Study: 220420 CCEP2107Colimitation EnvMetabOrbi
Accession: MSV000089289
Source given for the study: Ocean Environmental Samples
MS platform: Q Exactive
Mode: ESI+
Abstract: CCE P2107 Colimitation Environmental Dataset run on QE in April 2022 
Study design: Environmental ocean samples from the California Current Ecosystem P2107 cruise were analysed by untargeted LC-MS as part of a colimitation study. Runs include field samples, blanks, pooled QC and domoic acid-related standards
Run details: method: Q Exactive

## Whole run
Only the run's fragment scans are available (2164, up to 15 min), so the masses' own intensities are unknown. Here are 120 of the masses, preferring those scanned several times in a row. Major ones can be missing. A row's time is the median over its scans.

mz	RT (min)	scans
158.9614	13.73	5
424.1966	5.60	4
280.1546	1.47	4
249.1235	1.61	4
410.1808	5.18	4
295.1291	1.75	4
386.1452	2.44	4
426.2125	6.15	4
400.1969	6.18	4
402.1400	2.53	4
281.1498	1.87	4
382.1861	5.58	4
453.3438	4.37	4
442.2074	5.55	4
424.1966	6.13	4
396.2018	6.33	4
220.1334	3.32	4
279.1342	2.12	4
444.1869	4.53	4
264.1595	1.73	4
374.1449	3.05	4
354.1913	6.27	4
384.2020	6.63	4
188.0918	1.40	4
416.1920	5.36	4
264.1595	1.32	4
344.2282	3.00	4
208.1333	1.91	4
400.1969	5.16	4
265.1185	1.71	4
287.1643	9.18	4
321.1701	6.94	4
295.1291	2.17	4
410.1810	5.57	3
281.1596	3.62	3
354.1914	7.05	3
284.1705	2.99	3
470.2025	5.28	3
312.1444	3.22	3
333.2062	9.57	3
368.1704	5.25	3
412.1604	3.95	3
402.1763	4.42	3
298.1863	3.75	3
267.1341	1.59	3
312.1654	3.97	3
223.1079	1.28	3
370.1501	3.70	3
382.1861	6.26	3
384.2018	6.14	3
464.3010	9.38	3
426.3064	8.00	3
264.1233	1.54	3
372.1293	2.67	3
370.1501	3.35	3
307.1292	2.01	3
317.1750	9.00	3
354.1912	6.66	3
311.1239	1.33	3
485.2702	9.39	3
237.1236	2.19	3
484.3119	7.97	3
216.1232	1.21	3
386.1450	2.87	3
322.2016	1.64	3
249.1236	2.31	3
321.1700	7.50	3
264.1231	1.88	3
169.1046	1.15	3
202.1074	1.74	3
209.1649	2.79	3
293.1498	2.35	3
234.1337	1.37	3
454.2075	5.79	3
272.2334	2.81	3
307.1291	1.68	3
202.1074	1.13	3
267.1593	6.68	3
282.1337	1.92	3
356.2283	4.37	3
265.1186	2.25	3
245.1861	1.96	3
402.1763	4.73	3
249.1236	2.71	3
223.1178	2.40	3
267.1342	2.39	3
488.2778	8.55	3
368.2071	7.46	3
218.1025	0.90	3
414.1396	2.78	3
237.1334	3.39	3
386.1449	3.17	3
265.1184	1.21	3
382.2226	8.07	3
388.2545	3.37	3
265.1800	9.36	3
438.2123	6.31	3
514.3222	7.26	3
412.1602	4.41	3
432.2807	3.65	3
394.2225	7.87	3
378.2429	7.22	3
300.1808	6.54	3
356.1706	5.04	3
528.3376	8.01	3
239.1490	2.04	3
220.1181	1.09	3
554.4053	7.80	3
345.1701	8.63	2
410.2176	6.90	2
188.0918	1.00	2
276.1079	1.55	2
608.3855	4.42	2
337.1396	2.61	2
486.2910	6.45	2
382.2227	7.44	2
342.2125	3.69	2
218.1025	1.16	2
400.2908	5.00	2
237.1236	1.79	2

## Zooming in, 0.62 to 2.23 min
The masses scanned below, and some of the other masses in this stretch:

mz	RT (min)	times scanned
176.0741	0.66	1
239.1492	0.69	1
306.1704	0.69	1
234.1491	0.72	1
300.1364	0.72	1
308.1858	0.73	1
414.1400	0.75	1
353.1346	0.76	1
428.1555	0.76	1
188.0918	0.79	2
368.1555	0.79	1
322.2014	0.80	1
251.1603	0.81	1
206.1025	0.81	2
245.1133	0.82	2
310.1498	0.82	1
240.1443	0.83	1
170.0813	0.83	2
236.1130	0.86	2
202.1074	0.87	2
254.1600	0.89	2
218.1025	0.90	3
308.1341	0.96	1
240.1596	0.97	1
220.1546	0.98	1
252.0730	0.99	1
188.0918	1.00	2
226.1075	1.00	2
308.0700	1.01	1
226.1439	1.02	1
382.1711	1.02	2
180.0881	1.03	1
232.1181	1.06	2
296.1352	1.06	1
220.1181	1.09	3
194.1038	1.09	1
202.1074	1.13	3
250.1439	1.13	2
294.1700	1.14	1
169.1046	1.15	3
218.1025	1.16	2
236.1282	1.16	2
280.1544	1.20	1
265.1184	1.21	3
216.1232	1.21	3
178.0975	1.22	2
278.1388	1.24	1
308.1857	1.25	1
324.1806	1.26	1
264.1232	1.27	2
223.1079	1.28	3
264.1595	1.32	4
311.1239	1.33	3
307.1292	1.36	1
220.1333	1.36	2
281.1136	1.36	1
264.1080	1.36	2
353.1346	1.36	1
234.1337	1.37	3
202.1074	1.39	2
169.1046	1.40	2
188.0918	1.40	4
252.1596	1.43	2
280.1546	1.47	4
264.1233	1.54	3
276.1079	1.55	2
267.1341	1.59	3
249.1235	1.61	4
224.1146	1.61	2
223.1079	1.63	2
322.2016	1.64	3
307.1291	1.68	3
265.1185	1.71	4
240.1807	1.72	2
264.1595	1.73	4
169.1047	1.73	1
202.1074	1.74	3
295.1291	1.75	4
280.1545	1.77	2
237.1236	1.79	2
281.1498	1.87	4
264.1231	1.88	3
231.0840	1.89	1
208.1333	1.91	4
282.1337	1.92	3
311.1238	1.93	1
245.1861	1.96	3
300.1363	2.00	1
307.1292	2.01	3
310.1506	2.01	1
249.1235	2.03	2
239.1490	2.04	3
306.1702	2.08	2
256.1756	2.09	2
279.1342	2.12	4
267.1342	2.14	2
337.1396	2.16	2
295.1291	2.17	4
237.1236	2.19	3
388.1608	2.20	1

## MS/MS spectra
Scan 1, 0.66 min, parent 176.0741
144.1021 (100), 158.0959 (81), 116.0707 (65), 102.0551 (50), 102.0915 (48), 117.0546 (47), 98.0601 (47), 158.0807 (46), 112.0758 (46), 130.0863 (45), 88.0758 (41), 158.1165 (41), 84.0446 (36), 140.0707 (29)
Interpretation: Ion formula probably C7H14NO2S+. Confidence 0.59.
Peak formulas, by exact mass:
84.0446 C4H6NO+ (C3H8OS lost)
88.0758 C4H10NO+ (C3H4OS lost)
98.0601 C5H8NO+ (C2H6OS lost)
102.0551 C4H8NO2+ (C3H6S lost)
102.0915 C5H12NO+ (C2H2OS lost)
112.0758 C6H10NO+ (CH4OS lost)
116.0707 C5H10NO2+ (C2H4S lost)
130.0863 C6H12NO2+ (CH2S lost)
140.0707 C7H10NO2+
144.1021 C7H14NO2+ (S lost)

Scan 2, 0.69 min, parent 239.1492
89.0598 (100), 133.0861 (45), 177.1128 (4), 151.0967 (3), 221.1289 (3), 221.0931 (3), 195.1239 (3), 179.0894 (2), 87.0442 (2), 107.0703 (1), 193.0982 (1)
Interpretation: [M+H]+ of C10H22O6, probably pentaethylene glycol, OCCOCCOCCOCCOCCO. Confidence 0.90. Class: Organooxygen compounds.
Possible structures for C10H22O6 [M+H]+ (probability):
pentaethylene glycol, OCCOCCOCCOCCOCCO (90%)
not listed (10%)
Peak formulas, by exact mass:
89.0598 C4H9O2+ from *CCOCCO
133.0861 C6H13O3+ from *CCOCCOCCO
177.1128 C8H17O4+ from *CCOCCOCCOCCO

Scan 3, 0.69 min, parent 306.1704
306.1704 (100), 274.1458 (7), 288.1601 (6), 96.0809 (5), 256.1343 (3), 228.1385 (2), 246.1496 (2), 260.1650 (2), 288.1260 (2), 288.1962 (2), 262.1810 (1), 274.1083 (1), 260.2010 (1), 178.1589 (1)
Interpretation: Ion formula C17H24NO4+; adduct and structure open. Confidence 1.00.
Peak formulas, by exact mass:
96.0809 C6H10N+
178.1589 C12H20N+ (C5H4O4 lost)
228.1385 C15H18NO+ (C2H6O3 lost)
246.1496 C15H20NO2+ (C2H4O2 lost)
256.1343 C16H18NO2+
260.1650 C16H22NO2+ (CH2O2 lost)
262.1810 C16H24NO2+ (CO2 lost)
288.1601 C17H22NO3+ (H2O lost)
306.1704 precursor

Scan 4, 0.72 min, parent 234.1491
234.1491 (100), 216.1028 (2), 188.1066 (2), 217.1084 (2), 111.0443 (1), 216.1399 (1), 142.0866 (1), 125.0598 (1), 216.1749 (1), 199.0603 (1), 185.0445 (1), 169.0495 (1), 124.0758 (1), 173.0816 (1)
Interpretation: Ion formula probably C14H20NO2+. Confidence 0.58.
Peak formulas, by exact mass:
111.0443 C6H7O2+ (C8H13N lost)
124.0758 C7H10NO+ (C7H10O lost)
125.0598 C7H9O2+ (C7H11N lost)
142.0866 C7H12NO2+ (C7H8 lost)
188.1066 C12H14NO+ (C2H6O lost)
234.1491 precursor

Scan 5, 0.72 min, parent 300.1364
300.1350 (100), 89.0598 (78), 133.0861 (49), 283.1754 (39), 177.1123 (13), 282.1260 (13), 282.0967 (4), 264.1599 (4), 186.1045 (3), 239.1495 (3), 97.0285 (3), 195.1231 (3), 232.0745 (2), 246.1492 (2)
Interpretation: Losses from the precursor: H2O to 282.1260. By mass alone: 133.0861 C6H13O3+, 89.0598 C4H9O2+.

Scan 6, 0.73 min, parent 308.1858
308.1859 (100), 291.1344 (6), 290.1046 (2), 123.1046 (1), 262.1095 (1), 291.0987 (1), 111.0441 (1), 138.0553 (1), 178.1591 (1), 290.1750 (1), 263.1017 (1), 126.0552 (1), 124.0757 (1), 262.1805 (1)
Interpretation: Ion formula probably C17H26NO4+. Confidence 0.57.
Peak formulas, by exact mass:
111.0441 C6H7O2+ (C11H19NO2 lost)
124.0757 C7H10NO+ (C10H16O3 lost)
126.0552 C6H8NO2+ (C11H18O2 lost)
138.0553 C7H8NO2+ (C10H18O2 lost)
178.1591 C12H20N+ (C5H6O4 lost)
262.1805 C16H24NO2+ (CH2O2 lost)
290.1750 C17H24NO3+ (H2O lost)
308.1859 precursor

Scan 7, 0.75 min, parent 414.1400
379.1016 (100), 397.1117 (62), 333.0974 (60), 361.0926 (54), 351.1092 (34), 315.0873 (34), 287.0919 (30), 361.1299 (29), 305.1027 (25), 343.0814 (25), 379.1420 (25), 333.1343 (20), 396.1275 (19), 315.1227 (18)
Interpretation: Ion C18H24NO10+, likely [M+NH4]+ of C18H20O10; structure open. Confidence 0.87.
Peak formulas, by exact mass:
287.0919 C16H15O5+
305.1027 C16H17O6+ (C2H7NO4 lost)
315.0873 C17H15O6+
333.0974 C17H17O7+
343.0814 C18H15O7+
361.0926 C18H17O8+ (2 H2O + NH3 lost)

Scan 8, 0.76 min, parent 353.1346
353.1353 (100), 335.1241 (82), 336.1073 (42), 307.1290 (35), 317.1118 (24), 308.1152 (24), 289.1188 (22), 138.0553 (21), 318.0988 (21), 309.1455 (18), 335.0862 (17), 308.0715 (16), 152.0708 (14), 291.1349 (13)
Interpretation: Ion formula probably C16H21N2O7+. Confidence 0.60.
Peak formulas, by exact mass:
138.0553 C7H8NO2+
152.0708 C8H10NO2+
289.1188 C15H17N2O4+ (CH2O2 + H2O lost)
291.1349 C15H19N2O4+ (CH2O3 lost)
307.1290 C15H19N2O5+ (CH2O2 lost)
309.1455 C15H21N2O5+ (CO2 lost)
335.1241 C16H19N2O6+ (H2O lost)
336.1073 C16H18NO7+ (NH3 lost)
353.1353 precursor

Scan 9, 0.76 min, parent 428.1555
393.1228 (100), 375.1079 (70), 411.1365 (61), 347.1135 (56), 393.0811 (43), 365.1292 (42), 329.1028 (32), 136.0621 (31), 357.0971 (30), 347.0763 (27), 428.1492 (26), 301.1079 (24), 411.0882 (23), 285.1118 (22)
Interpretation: Ion C19H26NO10+, likely [M+NH4]+ of C19H22O10; structure open. Confidence 0.96.
Peak formulas, by exact mass:
285.1118 C17H17O4+
301.1079 C17H17O5+
329.1028 C18H17O6+
347.0763 C17H15O8+
347.1135 C18H19O7+
357.0971 C19H17O7+
375.1079 C19H19O8+ (2 H2O + NH3 lost)

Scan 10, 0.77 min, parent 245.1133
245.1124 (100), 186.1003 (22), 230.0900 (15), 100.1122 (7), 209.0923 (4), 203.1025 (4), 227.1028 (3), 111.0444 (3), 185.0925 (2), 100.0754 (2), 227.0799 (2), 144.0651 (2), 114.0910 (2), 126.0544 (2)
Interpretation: Tentatively palythine, COC1C(=N)CC(O)(CO)CC1=NCC(=O)O (C10H16N2O5, [M+H]+). Confidence 0.66.
Possible structures for C10H16N2O5 [M+H]+ (probability):
palythine, COC1C(=N)CC(O)(CO)CC1=NCC(=O)O (66%)
not listed (34%)
Peak formulas, by exact mass:
100.0754 C5H10NO+ (C5H7NO4 lost)
100.1122 C6H14N+ (C4H3NO5 lost)
111.0444 C6H7O2+ (C4H10N2O3 lost)
114.0910 C6H12NO+ (C4H5NO4 lost)
126.0544 C6H8NO2+ (C4H9NO3 lost)
144.0651 C6H10NO3+ (C4H7NO2 lost)
185.0925 C8H13N2O3+ (C2H4O2 lost)
203.1025 C8H15N2O4+ (C2H2O lost)
209.0923 C10H13N2O3+ (2 H2O lost)
227.1028 C10H15N2O4+ (H2O lost)
230.0900 C9H14N2O5+•
245.1124 precursor

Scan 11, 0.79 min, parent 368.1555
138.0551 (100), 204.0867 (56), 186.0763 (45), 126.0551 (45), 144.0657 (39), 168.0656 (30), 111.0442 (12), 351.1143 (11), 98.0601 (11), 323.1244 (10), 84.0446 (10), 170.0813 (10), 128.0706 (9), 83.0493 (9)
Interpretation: Tentatively CC(=O)NC1C(OC2OC(C)C(O)C(O)C2O)OC(CO)C(O)C1O or a related isomer (C14H25NO10, [M+H]+). Confidence 0.50.
Peak formulas, by exact mass:
83.0493 C5H7O+
84.0446 C4H6NO+
98.0601 C5H8NO+
111.0442 C6H7O2+
126.0551 C6H8NO2+
128.0706 C6H10NO2+
138.0551 C7H8NO2+
144.0657 C6H10NO3+
168.0656 C8H10NO3+
170.0813 C8H12NO3+ (C6H14O7 lost)
186.0763 C8H12NO4+ (C6H14O6 lost)
204.0867 C8H14NO5+ (C6H12O5 lost)

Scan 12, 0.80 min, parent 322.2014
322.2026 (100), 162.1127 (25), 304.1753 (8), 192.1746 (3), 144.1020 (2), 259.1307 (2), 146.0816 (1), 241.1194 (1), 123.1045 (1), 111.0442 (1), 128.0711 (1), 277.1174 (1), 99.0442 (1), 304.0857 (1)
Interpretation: Ion C18H28NO4+, likely [M+H]+ of C18H27NO4; structure open. A better scan would help confirm this. Confidence 0.70.
Peak formulas, by exact mass:
111.0442 C6H7O2+
144.1020 C7H14NO2+ (C11H14O2 lost)
146.0816 C6H12NO3+ (C12H16O lost)
162.1127 C7H16NO3+ (C11H12O lost)
192.1746 C13H22N+ (C5H6O4 lost)
322.2026 precursor

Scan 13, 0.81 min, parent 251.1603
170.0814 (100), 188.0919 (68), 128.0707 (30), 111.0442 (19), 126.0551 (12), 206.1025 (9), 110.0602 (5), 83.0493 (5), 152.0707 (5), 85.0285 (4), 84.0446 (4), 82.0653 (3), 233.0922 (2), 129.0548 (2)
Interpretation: Ion C10H23N2O5+, likely [M+NH4]+ of C10H19NO5; structure open. Confidence 0.80. Class: Organooxygen compounds.
Peak formulas, by exact mass:
83.0493 C5H7O+
84.0446 C4H6NO+
85.0285 C4H5O2+
110.0602 C6H8NO+
111.0442 C6H7O2+
126.0551 C6H8NO2+
128.0707 C6H10NO2+
152.0707 C8H10NO2+
170.0814 C8H12NO3+
188.0919 C8H14NO4+
206.1025 C8H16NO5+ (C2H7N lost)

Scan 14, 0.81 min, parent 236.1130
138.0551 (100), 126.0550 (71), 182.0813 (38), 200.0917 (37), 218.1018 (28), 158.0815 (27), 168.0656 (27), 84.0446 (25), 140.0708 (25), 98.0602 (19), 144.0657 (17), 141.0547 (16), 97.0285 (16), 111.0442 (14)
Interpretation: [M+H]+ of C9H17NO6; probably Methyl 2-acetamido-2-deoxy-glucopyranoside, COC1OC(CO)C(O)C(O)C1NC(C)=O or a near isomer. Confidence 0.76.
Peak formulas, by exact mass:
84.0446 C4H6NO+ (C5H12O5 lost)
97.0285 C5H5O2+
98.0602 C5H8NO+ (C4H10O5 lost)
111.0442 C6H7O2+
126.0550 C6H8NO2+
138.0551 C7H8NO2+
140.0708 C7H10NO2+
141.0547 C7H9O3+
144.0657 C6H10NO3+ (C3H8O3 lost)
158.0815 C7H12NO3+ (C2H6O3 lost)
168.0656 C8H10NO3+
182.0813 C9H12NO3+ (3 H2O lost)
200.0917 C9H14NO4+ (2 H2O lost)
218.1018 C9H16NO5+ (H2O lost)

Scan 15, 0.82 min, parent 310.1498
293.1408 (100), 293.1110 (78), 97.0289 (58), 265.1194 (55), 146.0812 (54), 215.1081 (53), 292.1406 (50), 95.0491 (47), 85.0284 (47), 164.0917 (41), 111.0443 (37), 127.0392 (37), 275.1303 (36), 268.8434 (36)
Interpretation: Ion formula probably C12H24NO8+. Confidence 0.58.
Possible structures (probability):
CC1OC=CC(OC2OC(CO)C(O)C(O)C2O)C1O as [M+NH4]+ (15%)
Itoside l, OCC1OC(OC2C=CC(O)CC2O)C(O)C(O)C1O as [M+NH4]+ (6%)
NCC1OCCC(OC2OC(CO)C(O)C(O)C2O)C1O as [M+H]+ (4%)
not listed (75%)
Peak formulas, by exact mass:
85.0284 C4H5O2+
95.0491 C6H7O+
97.0289 C5H5O2+
111.0443 C6H7O2+
127.0392 C6H7O3+
146.0812 C6H12NO3+ (C6H12O5 lost)
164.0917 C6H14NO4+ (C6H10O4 lost)

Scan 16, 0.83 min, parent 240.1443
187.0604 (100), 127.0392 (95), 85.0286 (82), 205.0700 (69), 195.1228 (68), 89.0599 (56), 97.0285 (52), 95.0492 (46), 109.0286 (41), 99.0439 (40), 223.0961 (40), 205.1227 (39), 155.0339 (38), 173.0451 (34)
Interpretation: Ion formula probably C9H22NO6+. The call may need more than this one scan. Confidence 0.80.
Peak formulas, by exact mass:
85.0286 C4H5O2+
89.0599 C4H9O2+ (C5H13NO4 lost)
95.0492 C6H7O+
97.0285 C5H5O2+
99.0439 C5H7O2+
109.0286 C6H5O2+
127.0392 C6H7O3+
195.1228 C8H19O5+ (CH3NO lost)

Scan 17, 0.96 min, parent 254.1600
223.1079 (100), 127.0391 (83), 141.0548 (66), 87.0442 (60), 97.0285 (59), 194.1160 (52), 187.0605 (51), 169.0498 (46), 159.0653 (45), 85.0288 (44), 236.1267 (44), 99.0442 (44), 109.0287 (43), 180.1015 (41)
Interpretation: Ion formula probably C10H24NO6+. The call may need more than this one scan. Confidence 0.66.
Possible structures for C10H20O6 [M+NH4]+ (probability):
O=CCOCCOCCOCCOCCO (16%)
OCCOCCOCCOCC1OCCO1 (in silico) (6%)
not listed (78%)
Peak formulas, by exact mass:
85.0288 C4H5O2+
87.0442 C4H7O2+
97.0285 C5H5O2+
99.0442 C5H7O2+
109.0287 C6H5O2+
127.0391 C6H7O3+
141.0548 C7H9O3+
159.0653 C7H11O4+

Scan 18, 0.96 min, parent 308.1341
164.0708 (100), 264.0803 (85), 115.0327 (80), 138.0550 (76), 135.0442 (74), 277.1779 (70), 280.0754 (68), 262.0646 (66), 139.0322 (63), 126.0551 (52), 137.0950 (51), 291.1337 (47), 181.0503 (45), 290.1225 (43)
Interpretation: Ion formula probably C12H22NO8+.

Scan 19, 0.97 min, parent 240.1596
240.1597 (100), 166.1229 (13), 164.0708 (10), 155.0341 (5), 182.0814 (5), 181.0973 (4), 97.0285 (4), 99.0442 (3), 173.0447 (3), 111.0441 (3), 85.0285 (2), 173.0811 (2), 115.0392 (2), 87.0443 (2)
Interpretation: Ion formula probably C13H22NO3+. Confidence 0.75.
Peak formulas, by exact mass:
85.0285 C4H5O2+ (C9H17NO lost)
87.0443 C4H7O2+ (C9H15NO lost)
97.0285 C5H5O2+ (C8H17NO lost)
99.0442 C5H7O2+ (C8H15NO lost)
111.0441 C6H7O2+ (C7H15NO lost)
115.0392 C5H7O3+ (C8H15N lost)
166.1229 C10H16NO+ (C3H6O2 lost)
182.0814 C9H12NO3+ (C4H10 lost)
240.1597 precursor

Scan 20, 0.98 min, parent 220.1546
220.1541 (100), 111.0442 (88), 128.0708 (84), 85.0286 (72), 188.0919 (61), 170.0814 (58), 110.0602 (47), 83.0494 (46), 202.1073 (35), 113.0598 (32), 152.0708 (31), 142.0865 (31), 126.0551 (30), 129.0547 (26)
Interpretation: Ion C10H22NO4+, likely [M+H]+ of C10H21NO4; structure open. Confidence 0.79.
Peak formulas, by exact mass:
83.0494 C5H7O+
85.0286 C4H5O2+
110.0602 C6H8NO+
111.0442 C6H7O2+
113.0598 C6H9O2+
142.0865 C7H12NO2+
220.1541 precursor

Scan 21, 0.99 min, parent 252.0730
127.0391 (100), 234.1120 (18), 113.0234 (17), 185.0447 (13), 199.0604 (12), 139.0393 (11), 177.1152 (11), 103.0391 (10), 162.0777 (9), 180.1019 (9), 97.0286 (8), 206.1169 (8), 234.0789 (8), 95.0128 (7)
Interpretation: Tentatively 2-(9H-purin-6-ylamino)butanedioic acid, O=C(O)CC(Nc1ncnc2[nH]cnc12)C(=O)O (C9H9N5O4, [M+H]+). Confidence 0.52.
Possible structures for C9H9N5O4 [M+H]+ (probability):
2-(9H-purin-6-ylamino)butanedioic acid, O=C(O)CC(Nc1ncnc2[nH]cnc12)C(=O)O (52%)
not listed (48%)
Peak formulas, by exact mass:
95.0128 C5H3O2+ (C4H7N5O2 lost)
97.0286 C5H5O2+ (C4H5N5O2 lost)
103.0391 C4H7O3+ (C5H3N5O lost)
113.0234 C5H5O3+ (C4H5N5O lost)
127.0391 C6H7O3+ (C3H3N5O lost)
162.0777 C7H8N5+ (C2H2O4 lost)

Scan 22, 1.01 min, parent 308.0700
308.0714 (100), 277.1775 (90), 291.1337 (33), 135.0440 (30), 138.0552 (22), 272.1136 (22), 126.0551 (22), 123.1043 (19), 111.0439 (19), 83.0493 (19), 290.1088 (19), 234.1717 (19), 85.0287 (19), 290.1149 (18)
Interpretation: Ion C13H14N3O4S+, likely [M+H]+ of C13H13N3O4S; structure open. A better scan would help confirm this. Confidence 0.75.
Peak formulas, by exact mass:
83.0493 C5H7O+
85.0287 C4H5O2+
111.0439 C6H7O2+ (C7H7N3O2S lost)
126.0551 C6H8NO2+ (C7H6N2O2S lost)
135.0440 C8H7O2+ (C5H7N3O2S lost)
138.0552 C7H8NO2+ (C6H6N2O2S lost)
308.0714 precursor

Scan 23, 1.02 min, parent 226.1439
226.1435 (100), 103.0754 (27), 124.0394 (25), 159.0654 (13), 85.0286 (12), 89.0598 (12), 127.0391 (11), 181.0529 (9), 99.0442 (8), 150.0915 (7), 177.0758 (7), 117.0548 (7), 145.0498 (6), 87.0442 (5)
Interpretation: By mass alone: 150.0915 C9H12NO+, 127.0391 C6H7O3+, 124.0394 C6H6NO2+, 117.0548 C5H9O3+, 103.0754 C5H11O2+, 99.0442 C5H7O2+, 89.0598 C4H9O2+, 87.0442 C4H7O2+, 85.0286 C4H5O2+.

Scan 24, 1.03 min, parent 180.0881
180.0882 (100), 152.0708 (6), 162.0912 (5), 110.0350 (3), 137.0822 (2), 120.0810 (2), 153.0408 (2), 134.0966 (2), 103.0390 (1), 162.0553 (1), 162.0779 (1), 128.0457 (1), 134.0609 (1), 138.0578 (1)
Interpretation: Ion C7H10N5O+, likely [M+H]+ of C7H9N5O; structure open.

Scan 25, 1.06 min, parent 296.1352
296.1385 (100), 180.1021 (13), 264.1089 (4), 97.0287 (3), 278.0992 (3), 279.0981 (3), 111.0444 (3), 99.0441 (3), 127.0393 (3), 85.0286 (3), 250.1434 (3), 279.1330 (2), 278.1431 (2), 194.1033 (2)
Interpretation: Losses from the precursor: CH4O to 264.1089. By mass alone: 99.0441 C5H7O2+, 85.0286 C4H5O2+.

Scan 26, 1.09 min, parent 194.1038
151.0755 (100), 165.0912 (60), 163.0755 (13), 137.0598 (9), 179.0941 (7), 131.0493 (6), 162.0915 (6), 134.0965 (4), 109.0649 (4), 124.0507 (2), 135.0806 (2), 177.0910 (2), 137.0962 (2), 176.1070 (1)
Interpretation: Ion formula probably C8H12N5O+. A better scan would help confirm this.

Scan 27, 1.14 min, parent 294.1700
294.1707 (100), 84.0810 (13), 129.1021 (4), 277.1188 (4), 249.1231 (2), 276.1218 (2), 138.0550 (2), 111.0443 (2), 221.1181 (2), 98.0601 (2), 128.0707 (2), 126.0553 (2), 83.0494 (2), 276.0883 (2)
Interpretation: Ion formula probably C16H24NO4+. Confidence 0.80.
Peak formulas, by exact mass:
83.0494 C5H7O+
84.0810 C5H10N+
98.0601 C5H8NO+ (C11H16O3 lost)
111.0443 C6H7O2+ (C10H17NO2 lost)
126.0553 C6H8NO2+ (C10H16O2 lost)
128.0707 C6H10NO2+ (C10H14O2 lost)
138.0550 C7H8NO2+ (C9H16O2 lost)
221.1181 C13H17O3+ (C3H7NO lost)
294.1707 precursor

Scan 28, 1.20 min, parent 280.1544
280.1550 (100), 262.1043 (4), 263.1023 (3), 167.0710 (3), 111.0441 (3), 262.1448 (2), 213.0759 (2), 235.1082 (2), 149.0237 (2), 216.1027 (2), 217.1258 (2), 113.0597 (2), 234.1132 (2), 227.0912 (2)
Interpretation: Ion formula probably C15H22NO4+. Confidence 0.77.
Peak formulas, by exact mass:
111.0441 C6H7O2+ (C9H15NO2 lost)
113.0597 C6H9O2+ (C9H13NO2 lost)
149.0237 C8H5O3+ (C7H17NO lost)
167.0710 C9H11O3+ (C6H11NO lost)
216.1027 C13H14NO2+
234.1132 C13H16NO3+ (C2H6O lost)
262.1448 C15H20NO3+ (H2O lost)
280.1550 precursor

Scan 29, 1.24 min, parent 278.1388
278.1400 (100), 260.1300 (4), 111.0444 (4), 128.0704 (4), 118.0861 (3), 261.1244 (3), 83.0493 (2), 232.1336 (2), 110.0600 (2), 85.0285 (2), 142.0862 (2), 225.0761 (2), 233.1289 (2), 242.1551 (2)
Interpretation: Ion formula C15H20NO4+; adduct and structure open. Confidence 0.99.
Peak formulas, by exact mass:
83.0493 C5H7O+ (C10H13NO3 lost)
85.0285 C4H5O2+ (C11H15NO2 lost)
110.0600 C6H8NO+ (C9H12O3 lost)
111.0444 C6H7O2+ (C9H13NO2 lost)
118.0861 C5H12NO2+ (C10H8O2 lost)
128.0704 C6H10NO2+ (C9H10O2 lost)
142.0862 C7H12NO2+ (C8H8O2 lost)
232.1336 C14H18NO2+ (CH2O2 lost)
278.1400 precursor

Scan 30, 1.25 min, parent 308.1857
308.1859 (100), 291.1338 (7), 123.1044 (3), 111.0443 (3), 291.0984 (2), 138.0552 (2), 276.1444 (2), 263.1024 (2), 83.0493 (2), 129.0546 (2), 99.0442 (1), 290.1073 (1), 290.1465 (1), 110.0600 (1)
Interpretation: Ion formula probably C17H26NO4+. A better scan would help confirm this. Confidence 0.79.
Possible structures for C17H25NO4 [M+H]+ (probability):
9-Methylstreptimidone, CC=CC(C)=CC(C)C(=O)CC(O)CC1CC(=O)NC(=O)C1 (13%)
not listed (87%)
Peak formulas, by exact mass:
83.0493 C5H7O+
99.0442 C5H7O2+
110.0600 C6H8NO+ (C11H18O3 lost)
111.0443 C6H7O2+ (C11H19NO2 lost)
129.0546 C6H9O3+ (C11H17NO lost)
138.0552 C7H8NO2+ (C10H18O2 lost)
308.1859 precursor

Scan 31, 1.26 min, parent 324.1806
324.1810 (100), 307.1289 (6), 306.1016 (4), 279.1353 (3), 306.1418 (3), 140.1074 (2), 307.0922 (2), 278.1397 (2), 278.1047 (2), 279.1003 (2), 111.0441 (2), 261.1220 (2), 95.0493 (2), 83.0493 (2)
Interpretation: Ion formula probably C17H26NO5+. This ion alone may not settle the call.

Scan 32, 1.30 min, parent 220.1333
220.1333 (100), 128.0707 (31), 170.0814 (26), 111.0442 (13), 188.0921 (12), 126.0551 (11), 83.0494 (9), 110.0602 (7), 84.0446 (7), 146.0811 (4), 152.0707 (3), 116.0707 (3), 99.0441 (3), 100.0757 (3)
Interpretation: Ion C13H18NO2+, likely [M+H]+ of C13H17NO2; structure open. Confidence 0.79.
Peak formulas, by exact mass:
83.0494 C5H7O+ (C8H11NO lost)
84.0446 C4H6NO+ (C9H12O lost)
99.0441 C5H7O2+ (C8H11N lost)
100.0757 C5H10NO+ (C8H8O lost)
110.0602 C6H8NO+ (C7H10O lost)
111.0442 C6H7O2+ (C7H11N lost)
116.0707 C5H10NO2+ (C8H8 lost)
126.0551 C6H8NO2+ (C7H10 lost)
128.0707 C6H10NO2+ (C7H8 lost)
152.0707 C8H10NO2+ (C5H8 lost)
220.1333 precursor

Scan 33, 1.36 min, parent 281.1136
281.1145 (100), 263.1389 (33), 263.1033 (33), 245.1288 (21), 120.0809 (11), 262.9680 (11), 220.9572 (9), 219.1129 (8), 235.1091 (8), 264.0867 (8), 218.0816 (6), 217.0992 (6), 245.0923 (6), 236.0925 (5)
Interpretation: Ion C13H17N2O5+, likely [M+H]+ of C13H16N2O5; structure open. A better scan would help confirm this. Confidence 0.74.
Peak formulas, by exact mass:
120.0809 C8H10N+ (C5H7NO5 lost)
218.0816 C12H12NO3+ (CH5NO2 lost)
219.1129 C12H15N2O2+ (CH2O3 lost)
236.0925 C12H14NO4+ (CH3NO lost)
245.0923 C13H13N2O3+ (2 H2O lost)
263.1033 C13H15N2O4+ (H2O lost)
264.0867 C13H14NO5+ (NH3 lost)
281.1145 precursor

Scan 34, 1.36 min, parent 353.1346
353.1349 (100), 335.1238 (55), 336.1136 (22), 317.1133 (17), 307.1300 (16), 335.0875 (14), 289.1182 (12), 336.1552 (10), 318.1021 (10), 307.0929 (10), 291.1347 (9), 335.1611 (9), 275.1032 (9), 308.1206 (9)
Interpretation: Ion formula probably C16H21N2O7+. Confidence 0.60.
Peak formulas, by exact mass:
275.1032 C14H15N2O4+ (C2H6O3 lost)
289.1182 C15H17N2O4+ (CH2O2 + H2O lost)
291.1347 C15H19N2O4+ (CH2O3 lost)
307.0929 C14H15N2O6+ (C2H6O lost)
307.1300 C15H19N2O5+ (CH2O2 lost)
317.1133 C16H17N2O5+ (2 H2O lost)
335.1238 C16H19N2O6+ (H2O lost)
353.1349 precursor

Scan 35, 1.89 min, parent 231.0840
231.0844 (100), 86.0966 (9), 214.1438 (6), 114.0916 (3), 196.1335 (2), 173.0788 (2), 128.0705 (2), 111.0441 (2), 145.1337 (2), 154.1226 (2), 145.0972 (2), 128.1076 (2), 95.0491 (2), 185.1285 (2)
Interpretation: By mass alone: 128.0705 C6H10NO2+, 95.0491 C6H7O+.

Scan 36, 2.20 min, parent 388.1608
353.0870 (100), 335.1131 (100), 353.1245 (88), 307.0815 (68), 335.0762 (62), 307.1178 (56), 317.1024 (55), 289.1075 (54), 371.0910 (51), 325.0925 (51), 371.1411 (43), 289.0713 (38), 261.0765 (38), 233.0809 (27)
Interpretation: Ion C17H26NO9+, likely [M+NH4]+ of C17H22O9; structure open. Confidence 0.98.
Peak formulas, by exact mass:
261.0765 C14H13O5+
289.0713 C15H13O6+
289.1075 C16H17O5+
307.0815 C15H15O7+
307.1178 C16H19O6+
317.1024 C17H17O6+
325.0925 C15H17O8+
335.1131 C17H19O7+ (2 H2O + NH3 lost)
353.1245 C17H21O8+ (H2O + NH3 lost)

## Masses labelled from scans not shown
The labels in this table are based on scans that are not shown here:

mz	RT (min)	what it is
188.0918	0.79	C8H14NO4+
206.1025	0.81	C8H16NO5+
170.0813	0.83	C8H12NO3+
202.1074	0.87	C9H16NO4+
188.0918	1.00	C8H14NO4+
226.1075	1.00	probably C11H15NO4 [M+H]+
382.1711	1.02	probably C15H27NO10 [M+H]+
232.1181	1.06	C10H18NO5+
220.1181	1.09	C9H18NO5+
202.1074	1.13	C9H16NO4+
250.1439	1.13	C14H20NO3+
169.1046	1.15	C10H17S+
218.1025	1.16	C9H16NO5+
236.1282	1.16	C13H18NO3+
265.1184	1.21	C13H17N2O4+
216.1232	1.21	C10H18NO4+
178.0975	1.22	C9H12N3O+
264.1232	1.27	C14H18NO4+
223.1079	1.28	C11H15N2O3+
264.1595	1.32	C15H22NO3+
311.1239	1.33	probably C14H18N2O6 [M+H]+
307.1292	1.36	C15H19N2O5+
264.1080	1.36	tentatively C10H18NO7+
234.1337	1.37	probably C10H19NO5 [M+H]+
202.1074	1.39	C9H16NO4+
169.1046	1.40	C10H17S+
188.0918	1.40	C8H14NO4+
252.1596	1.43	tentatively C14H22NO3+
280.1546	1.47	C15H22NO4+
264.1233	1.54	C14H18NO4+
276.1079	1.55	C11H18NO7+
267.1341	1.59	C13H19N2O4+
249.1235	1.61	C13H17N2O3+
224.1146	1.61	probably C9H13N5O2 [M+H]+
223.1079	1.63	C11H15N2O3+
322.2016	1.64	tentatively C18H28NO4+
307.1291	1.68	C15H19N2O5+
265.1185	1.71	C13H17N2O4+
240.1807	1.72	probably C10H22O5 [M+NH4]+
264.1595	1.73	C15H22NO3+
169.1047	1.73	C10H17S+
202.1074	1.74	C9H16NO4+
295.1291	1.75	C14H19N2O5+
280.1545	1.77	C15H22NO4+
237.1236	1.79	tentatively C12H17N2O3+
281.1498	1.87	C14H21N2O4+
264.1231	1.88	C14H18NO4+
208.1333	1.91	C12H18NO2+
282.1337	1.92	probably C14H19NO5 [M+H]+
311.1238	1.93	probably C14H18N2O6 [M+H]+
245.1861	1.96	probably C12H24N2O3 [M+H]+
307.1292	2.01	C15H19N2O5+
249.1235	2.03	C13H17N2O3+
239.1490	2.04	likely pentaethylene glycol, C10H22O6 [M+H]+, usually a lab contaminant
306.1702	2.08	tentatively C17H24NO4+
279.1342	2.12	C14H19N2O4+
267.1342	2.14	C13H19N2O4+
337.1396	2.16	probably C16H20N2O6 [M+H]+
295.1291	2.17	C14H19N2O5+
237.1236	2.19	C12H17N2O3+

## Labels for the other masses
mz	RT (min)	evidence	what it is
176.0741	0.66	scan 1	tentatively C7H14NO2S+
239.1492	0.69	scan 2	likely pentaethylene glycol, C10H22O6 [M+H]+, usually a lab contaminant
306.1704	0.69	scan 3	C17H24NO4+
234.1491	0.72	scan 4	tentatively C14H20NO2+
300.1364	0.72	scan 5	no label
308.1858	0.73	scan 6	tentatively C17H26NO4+
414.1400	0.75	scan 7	probably C18H20O10 [M+NH4]+
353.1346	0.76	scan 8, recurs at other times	tentatively C16H21N2O7+ (perhaps background, or a peak's tail)
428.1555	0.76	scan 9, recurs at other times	probably C19H22O10 [M+NH4]+ (perhaps background, or a peak's tail)
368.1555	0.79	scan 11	tentatively CC(=O)NC1C(OC2OC(C)C(O)C(O)C2O)OC(CO)C(O)C1O or an isomer, C14H25NO10 [M+H]+
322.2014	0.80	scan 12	probably C18H27NO4 [M+H]+
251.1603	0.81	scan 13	probably C10H19NO5 [M+NH4]+
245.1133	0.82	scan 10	tentatively palythine, C10H16N2O5 [M+H]+
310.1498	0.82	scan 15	tentatively C12H24NO8+
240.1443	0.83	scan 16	tentatively C9H22NO6+
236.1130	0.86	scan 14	likely Methyl 2-acetamido-2-deoxy-glucopyranoside or an isomer, C9H17NO6 [M+H]+
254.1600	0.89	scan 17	tentatively C10H24NO6+
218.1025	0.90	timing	probably [M+H-H2O]+ of the molecule that gives 236.1130 (likely Methyl 2-acetamido-2-deoxy-glucopyranoside or an isomer)
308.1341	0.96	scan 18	tentatively C12H22NO8+
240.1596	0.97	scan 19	tentatively C13H22NO3+
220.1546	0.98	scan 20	probably C10H21NO4 [M+H]+
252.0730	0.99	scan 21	tentatively 2-(9H-purin-6-ylamino)butanedioic acid, C9H9N5O4 [M+H]+
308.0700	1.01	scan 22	probably C13H13N3O4S [M+H]+
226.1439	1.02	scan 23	no label
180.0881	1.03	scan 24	probably C7H9N5O [M+H]+
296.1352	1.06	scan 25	no label
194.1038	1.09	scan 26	tentatively C8H12N5O+
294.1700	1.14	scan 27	tentatively C16H24NO4+
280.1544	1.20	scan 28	tentatively C15H22NO4+
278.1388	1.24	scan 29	C15H20NO4+
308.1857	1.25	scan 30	tentatively C17H26NO4+
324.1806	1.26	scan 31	tentatively C17H26NO5+
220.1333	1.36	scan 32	probably C13H17NO2 [M+H]+
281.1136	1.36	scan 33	probably C13H16N2O5 [M+H]+
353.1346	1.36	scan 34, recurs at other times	tentatively C16H21N2O7+ (perhaps background, or a peak's tail)
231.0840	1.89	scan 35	no label
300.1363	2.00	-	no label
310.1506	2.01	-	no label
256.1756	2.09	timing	probably [M+NH4]+ of the molecule that gives 239.1490 (likely pentaethylene glycol), usually a lab contaminant
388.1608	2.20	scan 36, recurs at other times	probably C17H22O9 [M+NH4]+ (perhaps background, or a peak's tail)

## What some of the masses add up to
- At 0.86 min, 2 masses probably come from one molecule, likely Methyl 2-acetamido-2-deoxy-glucopyranoside or an isomer (C9H17NO6): 236.1130 [M+H]+ and 218.1025 [M+H-H2O]+.
- At 2.04 min, 2 masses probably come from one molecule, likely pentaethylene glycol (C10H22O6), usually a lab contaminant: 239.1490 [M+H]+ and 256.1756 [M+NH4]+.